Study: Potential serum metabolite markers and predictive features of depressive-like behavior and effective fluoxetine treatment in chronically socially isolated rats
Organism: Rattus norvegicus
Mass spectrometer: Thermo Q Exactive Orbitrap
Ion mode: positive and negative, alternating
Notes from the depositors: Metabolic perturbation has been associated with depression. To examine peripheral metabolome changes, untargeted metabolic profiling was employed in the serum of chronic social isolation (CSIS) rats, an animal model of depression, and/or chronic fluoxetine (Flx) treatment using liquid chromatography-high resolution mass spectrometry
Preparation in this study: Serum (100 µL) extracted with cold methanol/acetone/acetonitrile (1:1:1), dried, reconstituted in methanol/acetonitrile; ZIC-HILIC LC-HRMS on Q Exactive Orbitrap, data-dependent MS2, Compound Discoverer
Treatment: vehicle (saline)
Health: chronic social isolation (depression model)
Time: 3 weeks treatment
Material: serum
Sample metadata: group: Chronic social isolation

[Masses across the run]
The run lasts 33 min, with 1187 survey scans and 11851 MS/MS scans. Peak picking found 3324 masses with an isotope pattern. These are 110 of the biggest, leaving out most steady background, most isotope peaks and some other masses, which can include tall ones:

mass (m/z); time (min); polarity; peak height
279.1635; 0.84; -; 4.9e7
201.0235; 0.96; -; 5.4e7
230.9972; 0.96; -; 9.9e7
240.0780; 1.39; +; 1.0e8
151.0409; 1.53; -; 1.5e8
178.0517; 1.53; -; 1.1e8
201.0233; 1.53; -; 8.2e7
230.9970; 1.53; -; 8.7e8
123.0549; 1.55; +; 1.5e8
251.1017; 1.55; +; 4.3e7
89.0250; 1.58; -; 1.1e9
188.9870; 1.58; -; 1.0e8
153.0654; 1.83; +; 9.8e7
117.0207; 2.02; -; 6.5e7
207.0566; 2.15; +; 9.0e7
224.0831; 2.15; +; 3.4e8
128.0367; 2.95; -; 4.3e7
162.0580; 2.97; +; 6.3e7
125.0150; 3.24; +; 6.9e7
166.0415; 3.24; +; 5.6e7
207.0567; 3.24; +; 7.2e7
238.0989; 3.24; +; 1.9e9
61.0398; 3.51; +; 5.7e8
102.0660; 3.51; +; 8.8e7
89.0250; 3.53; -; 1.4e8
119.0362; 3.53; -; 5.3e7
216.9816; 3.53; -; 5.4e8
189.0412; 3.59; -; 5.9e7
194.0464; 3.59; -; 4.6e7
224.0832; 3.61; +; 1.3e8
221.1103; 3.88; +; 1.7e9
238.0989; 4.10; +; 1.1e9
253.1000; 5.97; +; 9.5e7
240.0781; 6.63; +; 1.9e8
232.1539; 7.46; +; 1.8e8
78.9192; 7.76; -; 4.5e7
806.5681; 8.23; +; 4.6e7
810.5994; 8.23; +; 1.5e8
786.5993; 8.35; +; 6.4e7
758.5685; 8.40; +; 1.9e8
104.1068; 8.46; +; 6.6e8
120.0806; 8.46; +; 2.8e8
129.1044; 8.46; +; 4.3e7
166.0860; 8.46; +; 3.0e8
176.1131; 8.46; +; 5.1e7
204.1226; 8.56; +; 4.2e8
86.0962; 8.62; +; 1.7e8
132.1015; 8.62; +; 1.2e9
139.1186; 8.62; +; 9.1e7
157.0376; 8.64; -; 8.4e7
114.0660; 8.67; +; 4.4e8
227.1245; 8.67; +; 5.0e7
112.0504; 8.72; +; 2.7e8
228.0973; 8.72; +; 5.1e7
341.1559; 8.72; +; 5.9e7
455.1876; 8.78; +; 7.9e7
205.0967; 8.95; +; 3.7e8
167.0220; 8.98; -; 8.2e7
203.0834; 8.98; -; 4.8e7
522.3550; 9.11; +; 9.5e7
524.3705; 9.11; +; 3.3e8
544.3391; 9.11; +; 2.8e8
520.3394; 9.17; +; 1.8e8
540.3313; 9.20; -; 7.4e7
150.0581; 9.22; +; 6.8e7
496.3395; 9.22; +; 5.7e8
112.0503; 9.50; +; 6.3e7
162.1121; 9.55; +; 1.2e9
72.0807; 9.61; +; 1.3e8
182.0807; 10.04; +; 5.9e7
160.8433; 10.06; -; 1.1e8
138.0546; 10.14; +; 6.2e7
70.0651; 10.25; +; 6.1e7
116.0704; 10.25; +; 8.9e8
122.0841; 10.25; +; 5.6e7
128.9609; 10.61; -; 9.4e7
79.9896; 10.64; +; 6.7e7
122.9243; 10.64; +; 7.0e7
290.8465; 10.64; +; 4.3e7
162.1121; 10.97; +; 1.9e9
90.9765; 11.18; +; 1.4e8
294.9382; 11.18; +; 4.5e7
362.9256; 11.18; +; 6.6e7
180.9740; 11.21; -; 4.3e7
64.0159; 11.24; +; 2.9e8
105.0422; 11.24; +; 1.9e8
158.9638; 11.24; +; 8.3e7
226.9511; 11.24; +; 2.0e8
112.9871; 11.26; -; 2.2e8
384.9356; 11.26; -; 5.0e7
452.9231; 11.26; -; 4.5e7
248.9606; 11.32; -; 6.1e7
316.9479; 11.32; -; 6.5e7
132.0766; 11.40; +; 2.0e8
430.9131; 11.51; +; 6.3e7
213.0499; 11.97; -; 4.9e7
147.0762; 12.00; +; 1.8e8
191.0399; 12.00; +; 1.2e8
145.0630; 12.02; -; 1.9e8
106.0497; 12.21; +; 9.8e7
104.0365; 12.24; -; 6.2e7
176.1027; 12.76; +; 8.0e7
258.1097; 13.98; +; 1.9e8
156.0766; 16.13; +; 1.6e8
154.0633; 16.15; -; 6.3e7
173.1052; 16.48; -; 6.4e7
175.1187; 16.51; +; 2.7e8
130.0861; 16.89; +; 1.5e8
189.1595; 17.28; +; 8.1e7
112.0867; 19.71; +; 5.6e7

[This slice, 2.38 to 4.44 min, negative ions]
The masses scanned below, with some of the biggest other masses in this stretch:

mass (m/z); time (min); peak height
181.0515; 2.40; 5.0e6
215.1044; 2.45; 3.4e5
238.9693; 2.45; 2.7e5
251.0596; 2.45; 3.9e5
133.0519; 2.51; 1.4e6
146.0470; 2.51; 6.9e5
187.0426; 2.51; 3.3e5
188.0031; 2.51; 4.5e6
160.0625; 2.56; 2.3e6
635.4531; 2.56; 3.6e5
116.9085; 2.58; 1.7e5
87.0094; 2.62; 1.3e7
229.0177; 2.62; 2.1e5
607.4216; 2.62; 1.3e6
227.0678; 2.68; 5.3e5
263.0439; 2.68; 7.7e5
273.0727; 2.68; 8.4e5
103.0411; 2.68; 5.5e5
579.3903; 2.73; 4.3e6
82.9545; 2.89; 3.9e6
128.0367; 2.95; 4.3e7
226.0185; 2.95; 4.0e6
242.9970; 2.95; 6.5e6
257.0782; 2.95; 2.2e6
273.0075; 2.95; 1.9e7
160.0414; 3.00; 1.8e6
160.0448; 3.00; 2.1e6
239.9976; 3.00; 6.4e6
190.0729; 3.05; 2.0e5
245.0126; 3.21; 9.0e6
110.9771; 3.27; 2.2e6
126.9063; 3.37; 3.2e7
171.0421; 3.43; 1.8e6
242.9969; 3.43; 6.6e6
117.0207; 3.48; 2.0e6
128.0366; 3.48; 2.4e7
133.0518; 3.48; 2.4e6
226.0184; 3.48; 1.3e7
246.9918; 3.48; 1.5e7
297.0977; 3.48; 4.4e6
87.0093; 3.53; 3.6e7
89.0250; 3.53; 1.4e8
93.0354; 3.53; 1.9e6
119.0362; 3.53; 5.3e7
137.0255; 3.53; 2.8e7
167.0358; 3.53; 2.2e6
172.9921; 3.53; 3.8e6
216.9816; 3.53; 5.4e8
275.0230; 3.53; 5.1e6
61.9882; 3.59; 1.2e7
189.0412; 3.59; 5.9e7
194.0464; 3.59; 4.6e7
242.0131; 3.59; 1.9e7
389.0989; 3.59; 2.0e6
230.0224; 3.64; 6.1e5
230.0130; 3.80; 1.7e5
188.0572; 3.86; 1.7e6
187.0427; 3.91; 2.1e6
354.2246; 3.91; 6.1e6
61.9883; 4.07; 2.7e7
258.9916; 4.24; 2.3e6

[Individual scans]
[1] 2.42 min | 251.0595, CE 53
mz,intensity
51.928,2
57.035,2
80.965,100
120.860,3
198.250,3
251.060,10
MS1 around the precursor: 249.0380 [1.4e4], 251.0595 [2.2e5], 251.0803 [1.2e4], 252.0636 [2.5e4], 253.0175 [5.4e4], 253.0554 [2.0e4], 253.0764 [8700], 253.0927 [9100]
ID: C9H15O6S-; most likely C9H16O6S as [M-H]-. No structure assigned. A better scan would help confirm this. Estimated probability 0.87.
Peaks: m/z 80.965 HO3S- | m/z 251.060 C9H15O6S- (precursor)

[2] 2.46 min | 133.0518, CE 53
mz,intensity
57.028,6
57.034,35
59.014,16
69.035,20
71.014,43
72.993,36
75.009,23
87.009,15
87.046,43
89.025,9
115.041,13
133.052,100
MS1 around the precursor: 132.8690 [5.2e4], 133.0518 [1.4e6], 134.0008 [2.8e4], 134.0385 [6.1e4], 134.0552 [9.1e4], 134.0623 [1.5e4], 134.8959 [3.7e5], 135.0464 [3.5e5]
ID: Mass differences fit H2O to 115.041, CH2O2 to 87.046, C2H6O to 87.009.

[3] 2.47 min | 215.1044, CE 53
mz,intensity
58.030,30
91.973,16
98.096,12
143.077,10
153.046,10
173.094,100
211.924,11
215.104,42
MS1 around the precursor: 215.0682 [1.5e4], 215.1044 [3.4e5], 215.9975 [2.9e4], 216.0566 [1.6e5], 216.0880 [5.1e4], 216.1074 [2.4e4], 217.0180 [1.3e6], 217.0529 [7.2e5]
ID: Mass differences fit C2H2O to 173.094.

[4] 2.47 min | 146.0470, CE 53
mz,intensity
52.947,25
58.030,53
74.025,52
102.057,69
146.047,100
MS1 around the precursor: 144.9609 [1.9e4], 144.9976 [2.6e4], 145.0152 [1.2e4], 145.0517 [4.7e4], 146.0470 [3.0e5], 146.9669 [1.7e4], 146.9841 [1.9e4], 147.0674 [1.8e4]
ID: C5H8NO4-; most likely C5H9NO4 as [M-H]-. No structure assigned. Estimated probability 0.74. Class: Carboxylic acids and derivatives.
Peaks: m/z 58.030 C2H4NO- | m/z 74.025 C2H4NO2- | m/z 102.057 C4H8NO2- | m/z 146.047 C5H8NO4- (precursor)
Possible structures for C5H9NO4 [M-H]- (probability): 3-(Carboxymethylamino)propanoic acid, O=C(O)CCNCC(=O)O: 0.14 | glutamic acid, NC(CCC(=O)O)C(=O)O: 0.12 | N-lactoyl-Glycine, CC(O)C(=O)NCC(=O)O: 0.07 | 4-amino-3-hydroxyoxolane-2-carboxylic acid, NC1COC(C(=O)O)C1O: 0.07 | none of these: 0.60

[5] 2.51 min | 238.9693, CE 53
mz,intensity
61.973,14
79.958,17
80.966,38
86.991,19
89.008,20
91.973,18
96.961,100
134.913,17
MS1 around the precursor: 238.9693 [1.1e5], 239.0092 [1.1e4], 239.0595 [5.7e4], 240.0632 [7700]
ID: Likely inorganic or metal-containing ion. Estimated probability 0.65.

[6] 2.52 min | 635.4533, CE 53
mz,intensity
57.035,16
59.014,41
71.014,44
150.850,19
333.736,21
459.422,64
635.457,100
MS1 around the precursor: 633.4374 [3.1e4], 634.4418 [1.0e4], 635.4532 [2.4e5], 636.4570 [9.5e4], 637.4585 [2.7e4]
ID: C37H63O8-; most likely C37H64O8 as [M-H]-. No structure assigned. A better scan would help confirm this. Estimated probability 0.81.
Peaks: m/z 57.035 C3H5O- | m/z 59.014 C2H3O2- | m/z 71.014 C3H3O2- | m/z 459.422 C31H55O2- | m/z 635.457 C37H63O8- (precursor)
Possible structures for C37H64O8 [M-H]- (probability): CCCCCCCCCCCCCCCCCCCCCCCCCc1cc(O)cc(OC2OC(C(=O)O)C(O)C(O)C2O)c1 (in silico): 0.16 | none of these: 0.84

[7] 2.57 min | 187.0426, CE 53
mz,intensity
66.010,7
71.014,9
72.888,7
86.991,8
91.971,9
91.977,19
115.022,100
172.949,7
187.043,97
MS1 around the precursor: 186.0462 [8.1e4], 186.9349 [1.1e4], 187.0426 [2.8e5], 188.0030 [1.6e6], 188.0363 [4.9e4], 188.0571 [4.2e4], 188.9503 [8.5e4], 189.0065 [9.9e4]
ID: Formula candidates: C8H11O3S- 0.55. Top candidate: [M-H]- of C8H12O3S. Under C8H11O3S-: fragment formulas: 115.022 C5H7OS-, 86.991 C3H3OS-, 71.014 C3H3O2-.

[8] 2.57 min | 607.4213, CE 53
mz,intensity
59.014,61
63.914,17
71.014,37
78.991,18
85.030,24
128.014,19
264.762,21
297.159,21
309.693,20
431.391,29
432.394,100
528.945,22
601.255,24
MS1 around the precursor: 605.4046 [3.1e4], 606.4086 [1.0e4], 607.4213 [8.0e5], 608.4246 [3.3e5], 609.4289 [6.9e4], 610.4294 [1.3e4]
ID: Best ion formula, uncertain: C35H59O8-. A better scan would help confirm this.

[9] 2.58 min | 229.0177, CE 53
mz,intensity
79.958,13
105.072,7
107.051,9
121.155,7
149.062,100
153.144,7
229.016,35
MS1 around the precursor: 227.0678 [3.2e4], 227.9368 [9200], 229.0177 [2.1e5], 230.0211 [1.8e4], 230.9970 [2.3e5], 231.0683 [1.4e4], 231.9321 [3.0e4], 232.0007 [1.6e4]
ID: Mass differences fit SO3 to 149.062. Formula candidates: C9H9O5S- 0.40.

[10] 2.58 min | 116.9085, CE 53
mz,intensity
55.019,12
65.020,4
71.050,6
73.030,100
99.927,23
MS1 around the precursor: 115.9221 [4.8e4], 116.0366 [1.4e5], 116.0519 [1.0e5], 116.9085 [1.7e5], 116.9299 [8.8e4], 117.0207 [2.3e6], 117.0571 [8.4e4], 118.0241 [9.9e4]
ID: Not annotated. The spectrum may be mixed.

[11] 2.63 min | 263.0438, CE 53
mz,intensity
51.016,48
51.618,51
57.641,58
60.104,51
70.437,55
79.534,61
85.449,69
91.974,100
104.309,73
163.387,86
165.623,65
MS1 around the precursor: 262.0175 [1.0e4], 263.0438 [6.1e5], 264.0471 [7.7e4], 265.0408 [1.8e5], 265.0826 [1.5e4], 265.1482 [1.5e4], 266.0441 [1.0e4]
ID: Best ion formula, uncertain: C9H12ClN2O5-. Another ion of the same compound would help confirm this. Much of the strong signal is not assigned to this ion.

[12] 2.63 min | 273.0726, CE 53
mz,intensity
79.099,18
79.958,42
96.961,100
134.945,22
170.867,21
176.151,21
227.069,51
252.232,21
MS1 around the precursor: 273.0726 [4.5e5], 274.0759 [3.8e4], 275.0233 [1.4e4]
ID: Appears at about the same time as scan 11, and together they fit one molecule, C9H12N2O5, as [M+Cl]- there and [M+HCOO]- here. Going by this scan only: Likely inorganic or metal-containing ion. Estimated probability 0.80.

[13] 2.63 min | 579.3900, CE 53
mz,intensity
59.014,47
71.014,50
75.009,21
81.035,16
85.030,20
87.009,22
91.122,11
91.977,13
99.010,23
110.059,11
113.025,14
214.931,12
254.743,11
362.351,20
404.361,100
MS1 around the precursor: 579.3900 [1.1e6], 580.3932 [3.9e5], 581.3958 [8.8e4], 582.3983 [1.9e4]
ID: Best ion formula, uncertain: C33H55O8-. Estimated probability 0.57.
Peaks: m/z 59.014 C2H3O2- | m/z 71.014 C3H3O2- | m/z 75.009 C2H3O3- | m/z 81.035 C5H5O- | m/z 85.030 C4H5O2- | m/z 87.009 C3H3O3- | m/z 99.010 C4H3O3- | m/z 113.025 C5H5O3-
Possible structures for C33H56O8 [M-H]- (probability): CCCCCCCCCCCCCCCCCCCCCc1cc(O)cc(OC2OC(C(=O)O)C(O)C(O)C2O)c1 (in silico): 0.13 | none of these: 0.87

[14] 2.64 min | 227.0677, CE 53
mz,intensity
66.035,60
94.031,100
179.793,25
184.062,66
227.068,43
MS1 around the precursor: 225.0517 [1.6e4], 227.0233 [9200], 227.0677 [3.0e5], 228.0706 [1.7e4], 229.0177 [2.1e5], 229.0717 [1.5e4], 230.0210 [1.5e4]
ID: Elutes with scan 11, and together they fit one molecule, C9H12N2O5, as [M+Cl]- there and [M-H]- here. So this ion is probably C9H11N2O5-.
Peaks: m/z 66.035 C4H4N- | m/z 94.031 C5H4NO- | m/z 184.062 C8H10NO4- | m/z 227.068 C9H11N2O5- (precursor)
Possible structures for C9H12N2O5 [M-H]- (probability): deoxyuridine, O=c1ccn(C2CC(O)C(CO)O2)c(=O)[nH]1: 0.14 | O=c1ccn(C2COC(CO)C2O)c(=O)[nH]1: 0.04 | none of these: 0.82

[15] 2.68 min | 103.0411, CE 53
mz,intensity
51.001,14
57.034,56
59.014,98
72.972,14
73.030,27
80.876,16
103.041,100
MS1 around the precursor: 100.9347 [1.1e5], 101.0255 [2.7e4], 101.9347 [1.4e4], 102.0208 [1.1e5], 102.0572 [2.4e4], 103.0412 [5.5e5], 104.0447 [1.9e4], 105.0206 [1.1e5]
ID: Unassigned.

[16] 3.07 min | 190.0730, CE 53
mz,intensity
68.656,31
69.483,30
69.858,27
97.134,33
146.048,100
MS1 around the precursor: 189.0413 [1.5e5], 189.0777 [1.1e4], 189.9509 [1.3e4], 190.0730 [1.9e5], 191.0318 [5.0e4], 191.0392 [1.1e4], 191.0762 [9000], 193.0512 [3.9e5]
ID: Best ion formula, uncertain: C8H8N5O-. A better scan would help confirm this. Much of the strong signal is not assigned to this ion.

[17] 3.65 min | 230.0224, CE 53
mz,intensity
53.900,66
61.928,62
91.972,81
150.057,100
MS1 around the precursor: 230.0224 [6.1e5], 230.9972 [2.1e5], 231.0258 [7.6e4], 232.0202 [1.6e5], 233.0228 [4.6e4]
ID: Likely inorganic or metal-containing ion. Estimated probability 0.65.

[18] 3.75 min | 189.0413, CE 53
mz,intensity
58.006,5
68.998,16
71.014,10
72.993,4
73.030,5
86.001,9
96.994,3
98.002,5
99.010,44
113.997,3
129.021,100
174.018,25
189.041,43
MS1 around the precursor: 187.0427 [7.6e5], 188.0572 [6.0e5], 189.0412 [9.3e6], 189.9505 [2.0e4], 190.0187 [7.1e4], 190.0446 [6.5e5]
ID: The ion is C7H9O6-. Estimated probability 0.91.
Peaks: m/z 68.998 C3HO2- | m/z 71.014 C3H3O2- | m/z 73.030 C3H5O2- | m/z 99.010 C4H3O3- | m/z 129.021 C5H5O4- | m/z 174.018 C6H6O6-• | m/z 189.041 C7H9O6- (precursor)

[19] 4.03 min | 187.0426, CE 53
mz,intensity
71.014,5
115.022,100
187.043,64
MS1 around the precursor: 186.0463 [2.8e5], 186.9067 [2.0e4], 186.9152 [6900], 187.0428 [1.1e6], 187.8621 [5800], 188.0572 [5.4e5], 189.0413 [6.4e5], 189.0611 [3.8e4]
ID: C8H11O3S-; most likely C8H12O3S as [M-H]-. No structure assigned. A better scan would help confirm this. Estimated probability 0.72.
Peaks: m/z 71.014 C3H3O2- | m/z 115.022 C5H7OS- | m/z 187.043 C8H11O3S- (precursor)

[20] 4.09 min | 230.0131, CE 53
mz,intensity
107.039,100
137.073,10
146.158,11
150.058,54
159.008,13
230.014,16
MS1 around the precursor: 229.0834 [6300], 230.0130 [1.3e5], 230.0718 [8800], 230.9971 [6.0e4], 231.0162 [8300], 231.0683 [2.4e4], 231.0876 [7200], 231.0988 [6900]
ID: Best ion formula, uncertain: C8H8NO5S-. Another ion of the same compound would help confirm this.

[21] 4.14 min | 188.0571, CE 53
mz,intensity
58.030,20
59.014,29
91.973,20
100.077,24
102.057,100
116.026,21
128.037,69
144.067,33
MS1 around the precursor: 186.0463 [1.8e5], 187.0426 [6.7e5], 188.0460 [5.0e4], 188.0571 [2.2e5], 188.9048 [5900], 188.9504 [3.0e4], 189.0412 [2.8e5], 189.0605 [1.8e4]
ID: Mass differences fit CO2 to 144.067, C2H4O2 to 128.037, C3H2O3 to 102.057.

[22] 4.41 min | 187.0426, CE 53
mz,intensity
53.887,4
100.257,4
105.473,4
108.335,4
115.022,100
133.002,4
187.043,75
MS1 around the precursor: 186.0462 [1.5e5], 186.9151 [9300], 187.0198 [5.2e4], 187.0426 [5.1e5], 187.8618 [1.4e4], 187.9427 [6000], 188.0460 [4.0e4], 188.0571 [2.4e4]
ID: Best ion formula, uncertain: C8H11O3S-. A better scan would help confirm this. Estimated probability 0.73.
Peaks: m/z 115.022 C5H7OS- | m/z 187.043 C8H11O3S- (precursor)

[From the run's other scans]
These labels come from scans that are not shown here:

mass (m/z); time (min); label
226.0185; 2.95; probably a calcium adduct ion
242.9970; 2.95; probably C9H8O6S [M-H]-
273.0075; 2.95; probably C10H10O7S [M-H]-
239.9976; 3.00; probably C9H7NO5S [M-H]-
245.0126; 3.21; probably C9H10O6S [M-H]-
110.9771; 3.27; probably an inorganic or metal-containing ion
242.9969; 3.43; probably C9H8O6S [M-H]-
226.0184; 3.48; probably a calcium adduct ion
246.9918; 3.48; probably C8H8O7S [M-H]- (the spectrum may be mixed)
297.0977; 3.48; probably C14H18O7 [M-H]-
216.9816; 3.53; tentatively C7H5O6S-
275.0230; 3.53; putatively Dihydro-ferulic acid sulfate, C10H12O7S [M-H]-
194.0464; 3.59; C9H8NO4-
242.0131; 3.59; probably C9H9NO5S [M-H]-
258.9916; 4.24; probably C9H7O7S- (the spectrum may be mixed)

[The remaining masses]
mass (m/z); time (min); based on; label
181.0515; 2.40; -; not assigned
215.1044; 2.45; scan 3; not assigned
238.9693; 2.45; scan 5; probably an inorganic or metal-containing ion
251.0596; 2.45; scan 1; probably C9H16O6S [M-H]-
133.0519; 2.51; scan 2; not assigned
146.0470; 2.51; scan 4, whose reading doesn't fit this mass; not assigned
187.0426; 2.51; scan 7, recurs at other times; not assigned (perhaps background, or a peak's tail)
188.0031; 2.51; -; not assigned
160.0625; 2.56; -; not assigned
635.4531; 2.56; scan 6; probably C37H64O8 [M-H]-
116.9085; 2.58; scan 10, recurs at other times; not assigned (perhaps background, or a peak's tail)
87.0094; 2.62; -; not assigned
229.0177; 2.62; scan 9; not assigned
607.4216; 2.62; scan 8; tentatively C35H59O8-
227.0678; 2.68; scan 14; probably C9H12N2O5 [M-H]-
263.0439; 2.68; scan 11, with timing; probably [M+Cl]- of the molecule that gives 227.0678 (C9H12N2O5)
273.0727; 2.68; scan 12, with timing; probably [M+HCOO]- of the molecule that gives 227.0678 (C9H12N2O5)
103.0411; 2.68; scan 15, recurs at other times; not assigned (perhaps background, or a peak's tail)
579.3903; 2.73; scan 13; tentatively C33H55O8-
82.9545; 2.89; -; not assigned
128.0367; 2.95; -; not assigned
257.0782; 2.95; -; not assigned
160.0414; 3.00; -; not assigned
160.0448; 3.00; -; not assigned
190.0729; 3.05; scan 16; tentatively C8H8N5O- (the spectrum may be mixed)
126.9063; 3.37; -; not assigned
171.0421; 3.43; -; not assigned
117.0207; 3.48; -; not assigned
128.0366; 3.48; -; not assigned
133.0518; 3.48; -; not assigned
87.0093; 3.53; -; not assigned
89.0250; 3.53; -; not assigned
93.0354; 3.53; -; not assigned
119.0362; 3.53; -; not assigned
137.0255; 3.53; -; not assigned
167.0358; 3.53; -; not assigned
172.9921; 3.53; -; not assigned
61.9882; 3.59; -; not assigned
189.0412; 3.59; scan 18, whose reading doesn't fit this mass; not assigned
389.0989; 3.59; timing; probably [2M-H]- of the molecule that gives 194.0464 (C9H9NO4)
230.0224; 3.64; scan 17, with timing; probably [M+Cl]- of the molecule that gives 194.0464 (C9H9NO4)
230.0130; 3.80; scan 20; tentatively C8H8NO5S-
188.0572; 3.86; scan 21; not assigned
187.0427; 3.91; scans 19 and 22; probably C8H12O3S [M-H]-
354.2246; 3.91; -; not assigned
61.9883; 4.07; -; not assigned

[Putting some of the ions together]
- At 2.68 min, 3 masses probably come from one molecule, C9H12N2O5: 227.0678 [M-H]-, 273.0727 [M+HCOO]- and 263.0439 [M+Cl]-.
- At 3.59 min, 3 masses probably come from one molecule, C9H9NO4: 194.0464 [M-H]-, 230.0224 [M+Cl]- and 389.0989 [2M-H]-.